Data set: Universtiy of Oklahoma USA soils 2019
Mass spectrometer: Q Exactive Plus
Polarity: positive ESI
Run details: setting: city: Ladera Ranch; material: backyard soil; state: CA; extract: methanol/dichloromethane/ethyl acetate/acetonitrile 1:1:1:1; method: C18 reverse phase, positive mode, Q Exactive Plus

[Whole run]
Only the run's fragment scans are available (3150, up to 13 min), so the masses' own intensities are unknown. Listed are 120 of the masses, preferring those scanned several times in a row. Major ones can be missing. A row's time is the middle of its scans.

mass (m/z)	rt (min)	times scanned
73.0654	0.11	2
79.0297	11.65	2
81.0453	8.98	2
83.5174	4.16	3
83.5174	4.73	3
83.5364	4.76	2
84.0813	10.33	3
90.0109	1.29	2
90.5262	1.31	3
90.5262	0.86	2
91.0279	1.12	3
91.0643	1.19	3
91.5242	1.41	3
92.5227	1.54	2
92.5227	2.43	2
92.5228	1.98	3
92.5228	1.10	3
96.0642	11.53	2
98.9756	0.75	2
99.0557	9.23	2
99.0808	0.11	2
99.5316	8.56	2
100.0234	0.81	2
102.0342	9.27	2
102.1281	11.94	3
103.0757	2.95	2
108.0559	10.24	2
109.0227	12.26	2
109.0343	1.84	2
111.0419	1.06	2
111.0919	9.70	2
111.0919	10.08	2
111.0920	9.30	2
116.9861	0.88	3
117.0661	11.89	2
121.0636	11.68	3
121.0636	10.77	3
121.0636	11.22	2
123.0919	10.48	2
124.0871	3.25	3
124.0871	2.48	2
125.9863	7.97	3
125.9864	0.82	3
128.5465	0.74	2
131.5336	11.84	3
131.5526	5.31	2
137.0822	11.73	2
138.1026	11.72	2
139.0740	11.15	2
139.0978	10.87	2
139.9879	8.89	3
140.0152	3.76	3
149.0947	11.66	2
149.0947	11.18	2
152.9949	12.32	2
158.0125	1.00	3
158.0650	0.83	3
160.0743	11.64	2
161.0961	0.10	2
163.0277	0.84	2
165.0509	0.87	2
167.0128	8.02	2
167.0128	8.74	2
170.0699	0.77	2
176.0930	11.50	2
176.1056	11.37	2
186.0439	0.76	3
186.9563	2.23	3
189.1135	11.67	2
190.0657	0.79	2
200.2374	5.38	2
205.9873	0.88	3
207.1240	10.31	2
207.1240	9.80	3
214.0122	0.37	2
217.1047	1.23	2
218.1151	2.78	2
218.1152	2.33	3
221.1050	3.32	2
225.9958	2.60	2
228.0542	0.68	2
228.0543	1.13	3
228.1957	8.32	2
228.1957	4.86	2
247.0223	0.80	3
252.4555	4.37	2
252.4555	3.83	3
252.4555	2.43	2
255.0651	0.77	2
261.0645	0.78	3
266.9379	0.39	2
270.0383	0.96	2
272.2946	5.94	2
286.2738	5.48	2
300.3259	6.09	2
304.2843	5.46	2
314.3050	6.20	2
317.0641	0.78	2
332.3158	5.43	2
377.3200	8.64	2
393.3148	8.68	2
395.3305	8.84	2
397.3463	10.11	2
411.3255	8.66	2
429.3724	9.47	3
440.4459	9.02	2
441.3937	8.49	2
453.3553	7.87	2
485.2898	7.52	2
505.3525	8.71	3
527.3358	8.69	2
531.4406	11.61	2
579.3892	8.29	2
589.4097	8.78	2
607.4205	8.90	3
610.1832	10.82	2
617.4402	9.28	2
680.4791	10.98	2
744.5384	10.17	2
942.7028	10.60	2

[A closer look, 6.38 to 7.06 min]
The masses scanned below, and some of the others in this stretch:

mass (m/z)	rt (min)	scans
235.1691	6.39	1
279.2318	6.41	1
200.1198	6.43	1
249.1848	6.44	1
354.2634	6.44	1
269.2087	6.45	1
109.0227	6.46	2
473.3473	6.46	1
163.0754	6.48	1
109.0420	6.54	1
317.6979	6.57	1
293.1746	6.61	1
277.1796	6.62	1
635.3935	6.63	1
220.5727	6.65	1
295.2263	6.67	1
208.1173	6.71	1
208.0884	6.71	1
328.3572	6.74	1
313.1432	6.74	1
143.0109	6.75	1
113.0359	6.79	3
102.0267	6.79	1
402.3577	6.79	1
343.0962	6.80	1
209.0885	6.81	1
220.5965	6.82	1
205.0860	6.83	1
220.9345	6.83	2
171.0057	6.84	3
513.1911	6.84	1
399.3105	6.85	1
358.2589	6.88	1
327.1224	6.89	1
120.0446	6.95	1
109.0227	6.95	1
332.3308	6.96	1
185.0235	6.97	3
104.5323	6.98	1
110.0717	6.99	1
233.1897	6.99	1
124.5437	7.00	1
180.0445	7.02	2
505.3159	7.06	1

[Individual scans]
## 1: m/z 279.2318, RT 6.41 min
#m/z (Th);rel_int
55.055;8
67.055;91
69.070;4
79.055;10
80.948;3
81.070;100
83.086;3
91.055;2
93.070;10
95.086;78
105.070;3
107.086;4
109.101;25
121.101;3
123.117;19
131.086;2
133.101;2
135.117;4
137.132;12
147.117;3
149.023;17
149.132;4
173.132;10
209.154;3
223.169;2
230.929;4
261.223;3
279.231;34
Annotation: Ion formula C18H31O2+; adduct and structure open. (p = 1.00). Likely class: Fatty Acyls.
Peak formulas, by exact mass: 279.231: precursor; 149.132: C11H17+; 137.132: C10H17+; 135.117: C10H15+; 123.117: C9H15+; 109.101: C8H13+; 107.086: C8H11+; 95.086: C7H11+; 93.070: C7H9+; 81.070: C6H9+; 79.055: C6H7+; 69.070: C5H9+; 67.055: C5H7+; 55.055: C4H7+

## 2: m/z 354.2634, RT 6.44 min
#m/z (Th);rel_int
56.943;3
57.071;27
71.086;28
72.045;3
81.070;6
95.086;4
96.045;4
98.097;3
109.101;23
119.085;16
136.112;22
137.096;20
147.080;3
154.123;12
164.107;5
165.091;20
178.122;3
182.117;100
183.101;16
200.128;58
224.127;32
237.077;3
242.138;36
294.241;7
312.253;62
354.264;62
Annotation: Ion formula C20H36NO4+; adduct and structure open. (p = 1.00).
Peak formulas, by exact mass: 354.264: precursor; 312.253: C18H34NO3+ loss of C2H2O; 242.138: C12H20NO4+; 224.127: C12H18NO3+; 200.128: C10H18NO3+; 183.101: C10H15O3+; 182.117: C10H16NO2+; 165.091: C10H13O2+; 164.107: C10H14NO+; 154.123: C9H16NO+; 137.096: C9H13O+; 136.112: C9H14N+; 119.085: C9H11+; 109.101: C8H13+; 81.070: C6H9+; 71.086: C5H11+; 57.071: C4H9+

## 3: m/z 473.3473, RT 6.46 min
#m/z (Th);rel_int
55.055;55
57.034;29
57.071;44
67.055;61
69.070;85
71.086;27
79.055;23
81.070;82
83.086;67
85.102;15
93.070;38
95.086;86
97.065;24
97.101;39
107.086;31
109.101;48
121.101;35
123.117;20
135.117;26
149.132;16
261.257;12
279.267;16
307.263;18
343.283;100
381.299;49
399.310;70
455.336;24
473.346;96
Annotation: Best ion formula, uncertain: C26H49O7+. (p = 0.67).
Peak formulas, by exact mass: 473.346: precursor; 455.336: C26H47O6+ loss of H2O; 399.310: C23H43O5+ loss of C3H6O2; 381.299: C23H41O4+ loss of C3H8O3; 343.283: C20H39O4+; 307.263: C20H35O2+; 279.267: C19H35O+; 261.257: C19H33+; 149.132: C11H17+; 135.117: C10H15+; 123.117: C9H15+; 121.101: C9H13+; 109.101: C8H13+; 107.086: C8H11+; 97.101: C7H13+; 97.065: C6H9O+; 95.086: C7H11+; 93.070: C7H9+; 85.102: C6H13+; 83.086: C6H11+; 81.070: C6H9+; 79.055: C6H7+; 71.086: C5H11+; 69.070: C5H9+; 67.055: C5H7+; 57.071: C4H9+; 57.034: C3H5O+; 55.055: C4H7+

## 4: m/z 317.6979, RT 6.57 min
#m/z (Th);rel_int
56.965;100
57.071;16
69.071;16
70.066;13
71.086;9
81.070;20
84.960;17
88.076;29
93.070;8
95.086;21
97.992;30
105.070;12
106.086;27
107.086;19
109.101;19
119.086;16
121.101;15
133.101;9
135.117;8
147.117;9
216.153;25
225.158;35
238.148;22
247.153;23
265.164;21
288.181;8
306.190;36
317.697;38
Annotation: Small ions: 109.101 C8H13+, 107.086 C8H11+, 106.086 C4H12NO2+, 105.070 C8H9+, 95.086 C7H11+, 93.070 C7H9+, 88.076 C4H10NO+, 81.070 C6H9+, 71.086 C5H11+, 70.066 C4H8N+, 69.071 C5H9+, 57.071 C4H9+.

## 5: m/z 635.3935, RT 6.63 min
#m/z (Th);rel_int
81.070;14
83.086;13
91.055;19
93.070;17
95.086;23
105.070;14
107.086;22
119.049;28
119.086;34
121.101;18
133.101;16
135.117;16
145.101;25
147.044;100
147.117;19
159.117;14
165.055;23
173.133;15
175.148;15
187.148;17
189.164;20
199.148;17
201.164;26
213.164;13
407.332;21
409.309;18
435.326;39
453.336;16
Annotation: Likely formula C39H54O7 ([M+H]+, ion C39H55O7+). (p = 0.98).
Peak formulas, by exact mass: 453.336: C30H45O3+; 435.326: C30H43O2+; 409.309: C28H41O2+; 407.332: C29H43O+; 213.164: C16H21+; 201.164: C15H21+; 199.148: C15H19+; 189.164: C14H21+; 187.148: C14H19+; 175.148: C13H19+; 173.133: C13H17+; 165.055: C9H9O3+; 159.117: C12H15+; 147.117: C11H15+; 147.044: C9H7O2+; 145.101: C11H13+; 135.117: C10H15+; 133.101: C10H13+; 121.101: C9H13+; 119.086: C9H11+; 119.049: C8H7O+; 107.086: C8H11+; 105.070: C8H9+; 95.086: C7H11+; 93.070: C7H9+; 91.055: C7H7+; 83.086: C6H11+; 81.070: C6H9+

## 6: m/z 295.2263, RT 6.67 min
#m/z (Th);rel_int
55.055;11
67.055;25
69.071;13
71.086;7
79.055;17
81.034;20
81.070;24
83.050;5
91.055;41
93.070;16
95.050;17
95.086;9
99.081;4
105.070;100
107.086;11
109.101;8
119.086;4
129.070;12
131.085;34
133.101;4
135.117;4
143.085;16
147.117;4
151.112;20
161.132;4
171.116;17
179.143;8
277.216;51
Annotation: Ion formula C18H31O3+; adduct and structure open. (p = 1.00).
Peak formulas, by exact mass: 277.216: C18H29O2+ loss of H2O; 179.143: C12H19O+; 161.132: C12H17+; 151.112: C10H15O+; 147.117: C11H15+; 143.085: C11H11+; 135.117: C10H15+; 131.085: C10H11+; 129.070: C10H9+; 109.101: C8H13+; 107.086: C8H11+; 105.070: C8H9+; 99.081: C6H11O+; 95.086: C7H11+; 95.050: C6H7O+; 93.070: C7H9+; 91.055: C7H7+; 83.050: C5H7O+; 81.070: C6H9+; 81.034: C5H5O+; 79.055: C6H7+; 71.086: C5H11+; 69.071: C5H9+; 67.055: C5H7+; 55.055: C4H7+

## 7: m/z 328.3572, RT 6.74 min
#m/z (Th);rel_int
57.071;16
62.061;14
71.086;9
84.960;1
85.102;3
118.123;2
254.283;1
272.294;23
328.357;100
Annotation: Ion formula C21H46NO+; adduct and structure open. (p = 0.99). Likely class: Organonitrogen compounds.
Peak formulas, by exact mass: 328.357: precursor; 272.294: C17H38NO+ loss of C4H8; 254.283: C17H36N+ loss of C4H10O; 118.123: C6H16NO+; 85.102: C6H13+; 71.086: C5H11+; 62.061: C2H8NO+; 57.071: C4H9+

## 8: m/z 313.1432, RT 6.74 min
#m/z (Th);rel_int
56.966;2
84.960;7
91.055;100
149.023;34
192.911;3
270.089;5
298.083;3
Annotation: Likely Benzyl butyl phthalate, CCCCOC(=O)c1ccccc1C(=O)OCc1ccccc1 or a close isomer (C19H20O4, [M+H]+). (p = 0.80). Likely class: Benzene and substituted derivatives.
Peak formulas, by exact mass: 149.023: C8H5O3+; 91.055: C7H7+

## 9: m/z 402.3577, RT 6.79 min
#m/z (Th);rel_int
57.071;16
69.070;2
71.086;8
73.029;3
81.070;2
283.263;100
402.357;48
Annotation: Ion formula C23H48NO4+; adduct and structure open. (p = 0.99).
Peak formulas, by exact mass: 402.357: precursor; 283.263: C18H35O2+; 71.086: C5H11+; 57.071: C4H9+

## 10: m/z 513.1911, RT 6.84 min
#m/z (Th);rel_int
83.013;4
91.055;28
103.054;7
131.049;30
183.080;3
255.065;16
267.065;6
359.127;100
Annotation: Likely formula C31H28O7 ([M+H]+, ion C31H29O7+). (p = 0.97). Likely class: Diarylheptanoids.
Peak formulas, by exact mass: 359.127: C23H19O4+; 267.065: C16H11O4+; 255.065: C15H11O4+; 131.049: C9H7O+; 103.054: C8H7+; 91.055: C7H7+; 83.013: C4H3O2+
Chance of each structure for C31H28O7 [M+H]+: 0.10 COc1cc(O)c(C(c2ccccc2)c2c(O)c(C)c(O)c3c2OC(c2ccccc2)CC3=O)c(O)c1C; 0.90 other

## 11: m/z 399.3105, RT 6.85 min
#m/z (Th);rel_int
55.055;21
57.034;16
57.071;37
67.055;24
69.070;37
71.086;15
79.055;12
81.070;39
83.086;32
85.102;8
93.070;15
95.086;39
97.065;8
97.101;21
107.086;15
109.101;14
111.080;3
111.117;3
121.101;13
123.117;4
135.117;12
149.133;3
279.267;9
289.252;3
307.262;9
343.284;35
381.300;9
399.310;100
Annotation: Likely formula C23H42O5 ([M+H]+, ion C23H43O5+). (p = 0.96). Likely class: Glycerolipids.
Peak formulas, by exact mass: 399.310: precursor; 381.300: C23H41O4+ loss of H2O; 343.284: C20H39O4+ loss of C3H4O; 289.252: C20H33O+; 149.133: C11H17+; 135.117: C10H15+; 123.117: C9H15+; 121.101: C9H13+; 111.117: C8H15+; 111.080: C7H11O+; 109.101: C8H13+; 107.086: C8H11+; 97.101: C7H13+; 97.065: C6H9O+; 95.086: C7H11+; 93.070: C7H9+; 85.102: C6H13+; 83.086: C6H11+; 81.070: C6H9+; 79.055: C6H7+; 71.086: C5H11+; 69.070: C5H9+; 67.055: C5H7+; 57.071: C4H9+; 57.034: C3H5O+; 55.055: C4H7+

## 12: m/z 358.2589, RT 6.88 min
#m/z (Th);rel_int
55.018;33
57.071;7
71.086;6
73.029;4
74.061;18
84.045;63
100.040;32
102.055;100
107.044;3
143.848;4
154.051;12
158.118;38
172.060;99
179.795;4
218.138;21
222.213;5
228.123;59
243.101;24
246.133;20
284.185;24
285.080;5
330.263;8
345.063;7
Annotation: Likely formula C19H35NO5 ([M+H]+, ion C19H36NO5+). (p = 0.91).
Peak formulas, by exact mass: 330.263: C18H36NO4+ loss of CO; 284.185: C15H26NO4+ loss of C4H10O; 246.133: C11H20NO5+; 228.123: C11H18NO4+; 218.138: C10H20NO4+; 172.060: C7H10NO4+; 158.118: C8H16NO2+; 154.051: C7H8NO3+; 102.055: C4H8NO2+; 100.040: C4H6NO2+; 84.045: C4H6NO+; 74.061: C3H8NO+; 73.029: C3H5O2+; 71.086: C5H11+; 57.071: C4H9+; 55.018: C3H3O+

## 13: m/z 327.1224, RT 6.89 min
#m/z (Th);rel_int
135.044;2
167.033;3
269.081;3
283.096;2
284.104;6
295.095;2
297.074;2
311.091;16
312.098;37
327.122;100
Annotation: Likely formula C19H18O5 ([M+H]+, ion C19H19O5+). (p = 0.99). Likely class: Flavonoids.
Peak formulas, by exact mass: 327.122: precursor; 312.098: C18H16O5+•; 311.091: C18H15O5+ loss of CH4; 284.104: C17H16O4+•; 283.096: C17H15O4+ loss of C2H4O; 269.081: C16H13O4+ loss of C3H6O; 167.033: C8H7O4+; 135.044: C8H7O2+
Chance of each structure for C19H18O5 [M+H]+: 0.44 Eucalyptin, COc1ccc(-c2cc(=O)c3c(O)c(C)c(OC)c(C)c3o2)cc1; 0.03 COc1ccc(-c2cc(=O)c3c(OC)c(C)c(O)c(C)c3o2)cc1 (in silico); 0.53 other

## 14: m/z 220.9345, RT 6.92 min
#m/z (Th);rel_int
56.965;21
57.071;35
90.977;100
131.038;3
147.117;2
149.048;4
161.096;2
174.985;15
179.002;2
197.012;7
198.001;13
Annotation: Likely inorganic or metal-containing ion. This scan alone may not settle the call. (p = 0.78)

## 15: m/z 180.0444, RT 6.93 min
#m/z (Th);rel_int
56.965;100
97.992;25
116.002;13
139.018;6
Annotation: Probably not a sample metabolite as such: calcium adduct ion, CaC6H10N3O+. (p = 0.90)

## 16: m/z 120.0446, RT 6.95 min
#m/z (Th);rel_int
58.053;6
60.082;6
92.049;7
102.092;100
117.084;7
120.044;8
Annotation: Small ions: 92.049 C6H6N+.

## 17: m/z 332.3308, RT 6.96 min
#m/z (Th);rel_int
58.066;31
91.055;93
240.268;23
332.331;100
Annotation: Likely Benzyl-dimethyl-tetradecylammonium, CCCCCCCCCCCCCC[N+](C)(C)Cc1ccccc1 or a close isomer (C23H42N, [M]+). (p = 0.80). Likely class: Benzene and substituted derivatives.
Peak formulas, by exact mass: 332.331: precursor; 240.268: C16H34N+ loss of C7H8; 91.055: C7H7+; 58.066: C3H8N+

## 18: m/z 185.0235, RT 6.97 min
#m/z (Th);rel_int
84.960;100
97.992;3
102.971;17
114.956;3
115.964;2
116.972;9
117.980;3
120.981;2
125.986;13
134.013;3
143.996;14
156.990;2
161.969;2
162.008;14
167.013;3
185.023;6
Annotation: Probably not a sample metabolite as such: calcium adduct ion, CaC5H9N2O3+. (p = 0.93)

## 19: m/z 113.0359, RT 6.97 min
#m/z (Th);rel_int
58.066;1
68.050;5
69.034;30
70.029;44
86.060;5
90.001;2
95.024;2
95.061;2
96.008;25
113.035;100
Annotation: Tentatively Uracil, O=c1cc[nH]c(=O)[nH]1 (C4H4N2O2, [M+H]+). (p = 0.52).
Peak formulas, by exact mass: 113.035: precursor; 96.008: C4H2NO2+ loss of NH3; 95.024: C4H3N2O+ loss of H2O; 70.029: C3H4NO+ loss of HNCO
Chance of each structure for C4H4N2O2 [M+H]+: 0.52 Uracil, O=c1cc[nH]c(=O)[nH]1; 0.48 other

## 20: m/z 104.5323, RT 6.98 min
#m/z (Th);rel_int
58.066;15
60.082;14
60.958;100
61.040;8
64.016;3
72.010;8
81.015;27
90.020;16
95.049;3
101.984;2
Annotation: No confident match or formula.

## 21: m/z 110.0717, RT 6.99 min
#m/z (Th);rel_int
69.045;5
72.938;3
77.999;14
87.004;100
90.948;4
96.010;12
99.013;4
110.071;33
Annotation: Best ion formula, uncertain: C5H8N3+. This scan alone may not settle the call. Much of the strong signal is not assigned to this ion.

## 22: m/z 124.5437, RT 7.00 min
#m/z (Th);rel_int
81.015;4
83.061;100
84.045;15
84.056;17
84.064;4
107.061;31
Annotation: No confident match or formula.

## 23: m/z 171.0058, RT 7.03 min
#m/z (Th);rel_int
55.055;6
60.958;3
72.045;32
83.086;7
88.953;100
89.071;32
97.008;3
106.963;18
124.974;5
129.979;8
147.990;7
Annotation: Best ion formula, uncertain: C8H4NaO3+. Another ion of the same compound would help confirm this. Much of the strong signal is not assigned to this ion.

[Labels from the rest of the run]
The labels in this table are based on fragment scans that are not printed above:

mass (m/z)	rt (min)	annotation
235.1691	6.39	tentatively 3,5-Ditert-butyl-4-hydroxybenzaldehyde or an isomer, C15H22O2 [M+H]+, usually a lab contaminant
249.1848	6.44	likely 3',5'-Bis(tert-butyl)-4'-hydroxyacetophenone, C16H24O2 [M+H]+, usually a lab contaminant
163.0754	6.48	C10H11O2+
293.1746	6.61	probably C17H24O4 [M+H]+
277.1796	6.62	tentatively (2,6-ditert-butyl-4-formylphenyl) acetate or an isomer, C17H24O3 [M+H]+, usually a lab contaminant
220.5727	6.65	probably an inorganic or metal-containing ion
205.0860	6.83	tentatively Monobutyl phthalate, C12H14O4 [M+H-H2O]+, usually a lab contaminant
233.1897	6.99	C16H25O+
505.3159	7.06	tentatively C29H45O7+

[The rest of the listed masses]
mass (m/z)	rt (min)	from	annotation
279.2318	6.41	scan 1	C18H31O2+
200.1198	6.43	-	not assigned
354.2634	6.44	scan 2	C20H36NO4+
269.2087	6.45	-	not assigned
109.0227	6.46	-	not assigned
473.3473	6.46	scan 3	tentatively C26H49O7+
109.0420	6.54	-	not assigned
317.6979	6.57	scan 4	not assigned
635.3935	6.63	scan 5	probably C39H54O7 [M+H]+
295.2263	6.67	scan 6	C18H31O3+
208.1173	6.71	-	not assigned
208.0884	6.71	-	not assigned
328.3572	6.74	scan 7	C21H46NO+
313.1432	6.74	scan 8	likely Benzyl butyl phthalate or an isomer, C19H20O4 [M+H]+, usually a lab contaminant
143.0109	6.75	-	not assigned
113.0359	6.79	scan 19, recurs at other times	tentatively Uracil, C4H4N2O2 [M+H]+ (perhaps background, or a peak's tail)
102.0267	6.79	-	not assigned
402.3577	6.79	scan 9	C23H48NO4+
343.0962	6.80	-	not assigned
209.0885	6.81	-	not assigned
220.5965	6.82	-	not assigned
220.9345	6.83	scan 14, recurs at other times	probably an inorganic or metal-containing ion (perhaps background, or a peak's tail)
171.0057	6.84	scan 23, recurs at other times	tentatively C8H4NaO3+ (the spectrum may be mixed) (perhaps background, or a peak's tail)
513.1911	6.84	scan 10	probably C31H28O7 [M+H]+
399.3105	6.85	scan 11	probably C23H42O5 [M+H]+
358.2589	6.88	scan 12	probably C19H35NO5 [M+H]+
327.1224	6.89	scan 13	probably C19H18O5 [M+H]+
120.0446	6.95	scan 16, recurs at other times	not assigned (perhaps background, or a peak's tail)
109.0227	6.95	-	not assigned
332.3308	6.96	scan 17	likely Benzyl-dimethyl-tetradecylammonium or an isomer, C23H42N [M]+, usually a lab contaminant
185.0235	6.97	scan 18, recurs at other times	probably a calcium adduct ion (perhaps background, or a peak's tail)
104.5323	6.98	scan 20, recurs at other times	not assigned (perhaps background, or a peak's tail)
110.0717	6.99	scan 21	tentatively C5H8N3+ (the spectrum may be mixed)
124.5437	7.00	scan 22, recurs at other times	not assigned (perhaps background, or a peak's tail)
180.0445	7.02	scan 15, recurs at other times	probably a calcium adduct ion (perhaps background, or a peak's tail)